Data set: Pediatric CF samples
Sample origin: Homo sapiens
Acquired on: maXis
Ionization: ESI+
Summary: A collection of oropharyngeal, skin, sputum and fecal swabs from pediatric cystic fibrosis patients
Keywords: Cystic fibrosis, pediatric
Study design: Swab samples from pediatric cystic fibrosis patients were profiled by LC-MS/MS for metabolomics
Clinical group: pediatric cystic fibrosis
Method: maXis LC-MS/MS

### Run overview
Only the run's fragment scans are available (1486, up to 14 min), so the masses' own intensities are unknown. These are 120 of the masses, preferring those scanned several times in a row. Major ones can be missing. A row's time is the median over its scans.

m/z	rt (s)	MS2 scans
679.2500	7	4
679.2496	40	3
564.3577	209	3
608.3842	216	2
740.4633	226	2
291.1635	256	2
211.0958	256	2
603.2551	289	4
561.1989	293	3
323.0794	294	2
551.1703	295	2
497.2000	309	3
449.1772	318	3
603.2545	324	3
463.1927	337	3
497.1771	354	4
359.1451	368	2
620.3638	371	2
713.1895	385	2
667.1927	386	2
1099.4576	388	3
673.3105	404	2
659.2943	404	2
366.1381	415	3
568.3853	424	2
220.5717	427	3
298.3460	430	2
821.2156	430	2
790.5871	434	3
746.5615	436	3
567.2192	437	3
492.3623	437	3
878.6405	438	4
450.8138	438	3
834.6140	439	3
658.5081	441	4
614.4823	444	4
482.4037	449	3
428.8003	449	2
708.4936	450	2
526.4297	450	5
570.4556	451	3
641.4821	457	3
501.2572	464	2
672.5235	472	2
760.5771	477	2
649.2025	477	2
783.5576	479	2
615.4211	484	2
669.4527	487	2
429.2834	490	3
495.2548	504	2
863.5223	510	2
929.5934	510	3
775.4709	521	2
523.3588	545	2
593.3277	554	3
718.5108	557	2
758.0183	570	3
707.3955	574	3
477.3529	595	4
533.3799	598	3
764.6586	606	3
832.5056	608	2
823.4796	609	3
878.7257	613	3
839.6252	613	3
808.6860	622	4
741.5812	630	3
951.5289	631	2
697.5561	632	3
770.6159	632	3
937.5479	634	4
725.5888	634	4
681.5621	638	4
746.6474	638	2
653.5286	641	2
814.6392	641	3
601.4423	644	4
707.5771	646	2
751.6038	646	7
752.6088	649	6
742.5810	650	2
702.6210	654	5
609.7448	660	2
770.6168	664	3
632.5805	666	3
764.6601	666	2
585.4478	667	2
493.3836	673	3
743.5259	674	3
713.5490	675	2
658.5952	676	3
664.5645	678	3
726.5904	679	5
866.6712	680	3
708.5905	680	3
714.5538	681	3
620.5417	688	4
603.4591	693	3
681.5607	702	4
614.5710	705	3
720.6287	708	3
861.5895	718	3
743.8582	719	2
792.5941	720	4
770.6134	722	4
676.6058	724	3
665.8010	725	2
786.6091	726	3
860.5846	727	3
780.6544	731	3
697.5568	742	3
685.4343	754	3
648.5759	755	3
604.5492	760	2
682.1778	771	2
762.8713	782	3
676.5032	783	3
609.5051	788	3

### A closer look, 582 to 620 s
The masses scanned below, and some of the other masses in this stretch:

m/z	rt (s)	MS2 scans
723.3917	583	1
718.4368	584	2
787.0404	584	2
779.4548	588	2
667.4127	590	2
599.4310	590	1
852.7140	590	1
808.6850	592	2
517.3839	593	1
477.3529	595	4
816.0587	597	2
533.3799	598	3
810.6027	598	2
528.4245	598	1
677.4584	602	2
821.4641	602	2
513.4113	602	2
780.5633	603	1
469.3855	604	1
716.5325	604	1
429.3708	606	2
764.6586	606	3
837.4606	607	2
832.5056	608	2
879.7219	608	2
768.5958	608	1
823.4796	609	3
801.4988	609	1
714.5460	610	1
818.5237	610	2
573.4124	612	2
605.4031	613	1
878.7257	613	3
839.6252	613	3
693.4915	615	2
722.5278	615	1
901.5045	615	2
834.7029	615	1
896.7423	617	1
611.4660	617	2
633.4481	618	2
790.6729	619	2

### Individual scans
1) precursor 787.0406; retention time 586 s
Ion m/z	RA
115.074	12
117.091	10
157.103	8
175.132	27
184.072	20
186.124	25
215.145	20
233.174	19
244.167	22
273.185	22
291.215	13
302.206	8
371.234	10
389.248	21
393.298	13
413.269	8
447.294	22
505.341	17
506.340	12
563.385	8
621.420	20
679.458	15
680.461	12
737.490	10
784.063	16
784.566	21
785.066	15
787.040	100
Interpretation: Low-mass fragments fit 117.091 C6H13O2+. No confident formula. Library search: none.

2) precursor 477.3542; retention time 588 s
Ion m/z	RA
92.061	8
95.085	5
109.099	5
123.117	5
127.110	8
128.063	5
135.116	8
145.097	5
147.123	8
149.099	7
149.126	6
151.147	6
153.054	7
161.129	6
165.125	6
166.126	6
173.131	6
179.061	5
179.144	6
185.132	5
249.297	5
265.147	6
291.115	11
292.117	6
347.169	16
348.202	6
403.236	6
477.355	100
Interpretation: Low-mass fragments fit 173.131 C13H17+, 153.054 C8H9O3+, 147.123 C5H15N4O+, 135.116 C10H15+, 123.117 C9H15+, 95.085 C7H11+. No confident formula. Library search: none.

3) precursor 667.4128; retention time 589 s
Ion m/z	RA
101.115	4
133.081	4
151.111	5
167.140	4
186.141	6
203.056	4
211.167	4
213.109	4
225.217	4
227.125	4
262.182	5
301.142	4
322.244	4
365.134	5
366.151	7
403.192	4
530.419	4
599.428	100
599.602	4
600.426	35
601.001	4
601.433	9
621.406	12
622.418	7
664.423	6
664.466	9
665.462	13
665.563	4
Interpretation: Tentative composition C38H60NaO8+. A better scan would help confirm this.
Assigned peaks:
m/z 365.134 C20H22NaO5+
m/z 167.140 C9H20NaO+
m/z 151.111 C10H15O+

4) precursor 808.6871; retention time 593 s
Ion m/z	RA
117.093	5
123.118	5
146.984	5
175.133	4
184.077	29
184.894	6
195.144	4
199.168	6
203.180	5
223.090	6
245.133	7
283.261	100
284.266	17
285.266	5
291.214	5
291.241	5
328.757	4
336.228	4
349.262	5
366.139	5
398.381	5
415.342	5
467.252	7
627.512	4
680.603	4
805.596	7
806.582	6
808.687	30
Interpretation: Tentative composition C45H94NO10+. A better scan would help confirm this.

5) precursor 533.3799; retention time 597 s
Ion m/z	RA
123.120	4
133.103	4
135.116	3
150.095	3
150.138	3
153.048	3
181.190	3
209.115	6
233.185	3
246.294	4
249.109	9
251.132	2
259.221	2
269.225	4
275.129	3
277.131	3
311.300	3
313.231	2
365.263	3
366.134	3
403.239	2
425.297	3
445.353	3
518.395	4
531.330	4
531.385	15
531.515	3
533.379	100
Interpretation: Tentative composition C30H54NaO6+.

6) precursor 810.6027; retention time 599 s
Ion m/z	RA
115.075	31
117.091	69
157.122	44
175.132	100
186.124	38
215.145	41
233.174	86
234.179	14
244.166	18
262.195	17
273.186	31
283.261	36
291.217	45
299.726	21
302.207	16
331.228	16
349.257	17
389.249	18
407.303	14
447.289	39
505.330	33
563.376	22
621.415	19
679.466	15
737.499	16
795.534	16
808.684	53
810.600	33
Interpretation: Low-mass fragments fit 157.122 C9H17O2+, 117.091 C6H13O2+. No confident formula. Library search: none.

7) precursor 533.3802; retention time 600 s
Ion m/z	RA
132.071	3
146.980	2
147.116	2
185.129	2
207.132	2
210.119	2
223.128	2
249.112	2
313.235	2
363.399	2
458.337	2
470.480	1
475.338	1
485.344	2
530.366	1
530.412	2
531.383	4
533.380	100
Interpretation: Tentative composition C30H54NaO6+. A better scan would help confirm this.

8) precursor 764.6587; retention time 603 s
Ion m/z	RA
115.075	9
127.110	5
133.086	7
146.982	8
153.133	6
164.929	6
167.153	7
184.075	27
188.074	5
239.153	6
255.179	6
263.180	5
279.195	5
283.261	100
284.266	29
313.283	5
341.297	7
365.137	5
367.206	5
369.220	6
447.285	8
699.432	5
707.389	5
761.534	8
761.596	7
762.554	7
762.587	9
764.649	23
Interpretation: Tentative composition C43H90NO9+. A better scan would help confirm this.

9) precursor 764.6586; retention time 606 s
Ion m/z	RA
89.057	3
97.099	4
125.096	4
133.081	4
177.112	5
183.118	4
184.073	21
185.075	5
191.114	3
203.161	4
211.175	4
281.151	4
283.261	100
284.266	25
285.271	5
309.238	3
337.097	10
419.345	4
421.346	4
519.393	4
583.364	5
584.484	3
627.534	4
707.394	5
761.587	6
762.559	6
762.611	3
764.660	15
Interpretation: Tentative composition C43H90NO9+. A better scan would help confirm this.
Assigned peaks:
m/z 764.660 C43H90NO9+ (precursor)
m/z 283.261 C18H35O2+
Possible structures for C43H86O9 [M+NH4]+ (probability):
CCCCCCCCCCCCCCCC(=O)OCCOCCOCCOCCOCCOCCOCCOCCCCCCCCCCCCC (0.34)
other (0.66)

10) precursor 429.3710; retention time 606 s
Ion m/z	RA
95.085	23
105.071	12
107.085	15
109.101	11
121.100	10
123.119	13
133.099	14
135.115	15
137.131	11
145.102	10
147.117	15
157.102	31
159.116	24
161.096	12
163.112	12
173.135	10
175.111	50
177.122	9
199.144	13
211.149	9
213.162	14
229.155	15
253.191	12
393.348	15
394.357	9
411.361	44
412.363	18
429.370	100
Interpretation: Ion formula C29H49O2+; adduct and structure open. A better scan would help confirm this.

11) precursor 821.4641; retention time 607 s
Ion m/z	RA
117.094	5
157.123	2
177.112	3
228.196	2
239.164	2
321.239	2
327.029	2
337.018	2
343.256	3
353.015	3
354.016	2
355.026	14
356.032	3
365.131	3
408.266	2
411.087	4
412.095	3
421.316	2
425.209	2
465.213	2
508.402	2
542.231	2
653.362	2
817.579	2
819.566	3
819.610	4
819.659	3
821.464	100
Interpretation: Tentative composition C42H70NaO14+.

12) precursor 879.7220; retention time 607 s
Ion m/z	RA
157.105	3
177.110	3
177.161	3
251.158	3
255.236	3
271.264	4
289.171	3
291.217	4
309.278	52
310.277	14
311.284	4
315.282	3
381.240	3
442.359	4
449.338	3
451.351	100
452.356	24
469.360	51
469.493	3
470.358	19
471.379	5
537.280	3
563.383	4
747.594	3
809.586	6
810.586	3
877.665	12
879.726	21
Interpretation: Tentative composition C58H96NaO4+. Another ion of the same compound would help confirm this.
Assigned peaks:
m/z 879.726 C58H96NaO4+ (precursor)
m/z 471.379 C29H52NaO3+
m/z 451.351 C29H48NaO2+
m/z 309.278 C20H37O2+

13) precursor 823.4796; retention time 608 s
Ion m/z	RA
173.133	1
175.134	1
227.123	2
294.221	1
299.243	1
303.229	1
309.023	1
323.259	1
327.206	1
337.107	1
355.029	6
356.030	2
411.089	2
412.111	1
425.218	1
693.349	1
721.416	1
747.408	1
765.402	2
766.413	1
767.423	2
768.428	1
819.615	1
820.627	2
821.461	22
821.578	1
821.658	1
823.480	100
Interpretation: Ion formula C42H72NaO14+; adduct and structure open. A better scan would help confirm this.

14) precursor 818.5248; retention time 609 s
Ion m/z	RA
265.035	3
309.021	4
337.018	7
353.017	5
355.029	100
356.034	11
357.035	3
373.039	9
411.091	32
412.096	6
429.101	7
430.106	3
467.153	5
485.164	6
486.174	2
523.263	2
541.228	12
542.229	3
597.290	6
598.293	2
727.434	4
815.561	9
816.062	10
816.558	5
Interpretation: Tentative composition C42H76NO14+. Another ion of the same compound would help confirm this.
Assigned peaks:
m/z 429.101 C18H21O12+
m/z 411.091 C18H19O11+
m/z 373.039 C14H13O12+
m/z 355.029 C14H11O11+
m/z 337.018 C14H9O10+

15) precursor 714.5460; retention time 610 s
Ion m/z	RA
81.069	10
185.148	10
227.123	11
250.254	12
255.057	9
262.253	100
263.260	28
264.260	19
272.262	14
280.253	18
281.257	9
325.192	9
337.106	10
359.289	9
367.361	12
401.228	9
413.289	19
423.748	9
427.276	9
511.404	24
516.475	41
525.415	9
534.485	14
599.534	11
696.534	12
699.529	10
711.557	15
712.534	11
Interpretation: Tentatively the lipid HexCer 34:2;O3 (C40H75NO9, [M+H]+). A better scan would help confirm this.
Assigned peaks:
m/z 699.529 C39H73NO9+•
m/z 534.485 C34H64NO3+ loss of C6H12O6
m/z 525.415 C31H57O6+ loss of C9H19NO3
m/z 516.475 C34H62NO2+ loss of C6H14O7
m/z 413.289 C23H41O6+
m/z 262.253 C18H32N+
m/z 81.069 C6H9+

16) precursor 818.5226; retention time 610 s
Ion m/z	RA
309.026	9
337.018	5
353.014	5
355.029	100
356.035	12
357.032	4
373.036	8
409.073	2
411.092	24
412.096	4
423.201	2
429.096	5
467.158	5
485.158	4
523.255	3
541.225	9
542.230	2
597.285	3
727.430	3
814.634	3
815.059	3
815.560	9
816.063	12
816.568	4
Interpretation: Tentative composition C42H76NO14+. Another ion of the same compound would help confirm this.
Assigned peaks:
m/z 411.092 C18H19O11+
m/z 355.029 C14H11O11+
m/z 353.014 C14H9O11+
m/z 337.018 C14H9O10+

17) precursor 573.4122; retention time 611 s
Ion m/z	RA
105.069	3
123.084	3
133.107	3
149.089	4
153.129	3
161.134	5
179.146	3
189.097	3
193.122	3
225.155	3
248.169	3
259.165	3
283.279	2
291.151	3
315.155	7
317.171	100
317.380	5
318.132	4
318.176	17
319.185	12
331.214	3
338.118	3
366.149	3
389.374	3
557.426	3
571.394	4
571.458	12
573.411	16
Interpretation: Tentative composition C33H58NaO6+. A better scan would help confirm this.
Assigned peaks:
m/z 573.411 C33H58NaO6+ (precursor)
m/z 317.171 C17H26NaO4+
m/z 315.155 C17H24NaO4+

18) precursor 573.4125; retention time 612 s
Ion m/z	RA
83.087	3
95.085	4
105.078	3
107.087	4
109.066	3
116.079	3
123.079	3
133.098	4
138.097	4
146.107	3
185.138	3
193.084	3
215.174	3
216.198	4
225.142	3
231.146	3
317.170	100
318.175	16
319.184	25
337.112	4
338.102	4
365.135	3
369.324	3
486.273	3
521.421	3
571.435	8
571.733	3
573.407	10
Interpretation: Tentative composition C33H58NaO6+. A better scan would help confirm this.
Assigned peaks:
m/z 573.407 C33H58NaO6+ (precursor)
m/z 317.170 C17H26NaO4+

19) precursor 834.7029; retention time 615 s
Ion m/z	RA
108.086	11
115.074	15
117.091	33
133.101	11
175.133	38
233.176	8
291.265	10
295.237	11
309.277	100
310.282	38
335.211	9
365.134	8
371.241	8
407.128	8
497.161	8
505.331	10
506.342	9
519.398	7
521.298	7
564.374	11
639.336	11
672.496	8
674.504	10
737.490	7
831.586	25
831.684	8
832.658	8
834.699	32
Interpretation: Low-mass fragments fit 133.101 C10H13+. No confident formula. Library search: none.

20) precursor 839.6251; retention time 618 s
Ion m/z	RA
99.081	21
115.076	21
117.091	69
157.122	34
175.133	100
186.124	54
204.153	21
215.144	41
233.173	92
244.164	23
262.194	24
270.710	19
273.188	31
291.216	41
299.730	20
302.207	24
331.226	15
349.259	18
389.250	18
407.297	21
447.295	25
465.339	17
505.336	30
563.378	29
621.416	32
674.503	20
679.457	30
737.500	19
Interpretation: Low-mass fragments fit 117.091 C6H13O2+, 99.081 C6H11O+. No confident formula. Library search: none.

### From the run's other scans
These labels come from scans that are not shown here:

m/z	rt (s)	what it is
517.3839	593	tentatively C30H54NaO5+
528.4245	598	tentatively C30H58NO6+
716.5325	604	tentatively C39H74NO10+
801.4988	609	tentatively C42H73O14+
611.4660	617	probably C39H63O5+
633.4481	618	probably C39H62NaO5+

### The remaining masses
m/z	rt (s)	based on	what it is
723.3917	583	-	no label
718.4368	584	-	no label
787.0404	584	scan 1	no label
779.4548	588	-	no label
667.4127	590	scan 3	tentatively C38H60NaO8+
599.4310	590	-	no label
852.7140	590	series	likely an ethoxylated polymer, in a series with steps of C2H4O
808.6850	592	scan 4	tentatively C45H94NO10+, in a PEG-type series, so probably a contaminant
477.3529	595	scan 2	no label
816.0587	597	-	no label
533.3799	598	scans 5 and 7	tentatively C30H54NaO6+
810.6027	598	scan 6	no label
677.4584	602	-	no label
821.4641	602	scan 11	tentatively C42H70NaO14+
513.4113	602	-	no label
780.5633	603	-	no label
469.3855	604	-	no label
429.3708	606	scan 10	probably C29H49O2+
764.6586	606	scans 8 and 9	tentatively C43H90NO9+, in a PEG-type series, so probably a contaminant
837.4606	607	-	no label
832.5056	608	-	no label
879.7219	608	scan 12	tentatively C58H96NaO4+
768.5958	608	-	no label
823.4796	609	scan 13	probably C42H72NaO14+
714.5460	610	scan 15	tentatively HexCer 34:2;O3, C40H75NO9 [M+H]+
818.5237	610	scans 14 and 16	tentatively C42H76NO14+
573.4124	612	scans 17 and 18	tentatively C33H58NaO6+
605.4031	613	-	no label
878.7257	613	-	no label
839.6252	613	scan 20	no label
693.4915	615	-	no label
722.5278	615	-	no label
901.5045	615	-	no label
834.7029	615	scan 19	no label
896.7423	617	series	likely an ethoxylated polymer, in a series with steps of C2H4O
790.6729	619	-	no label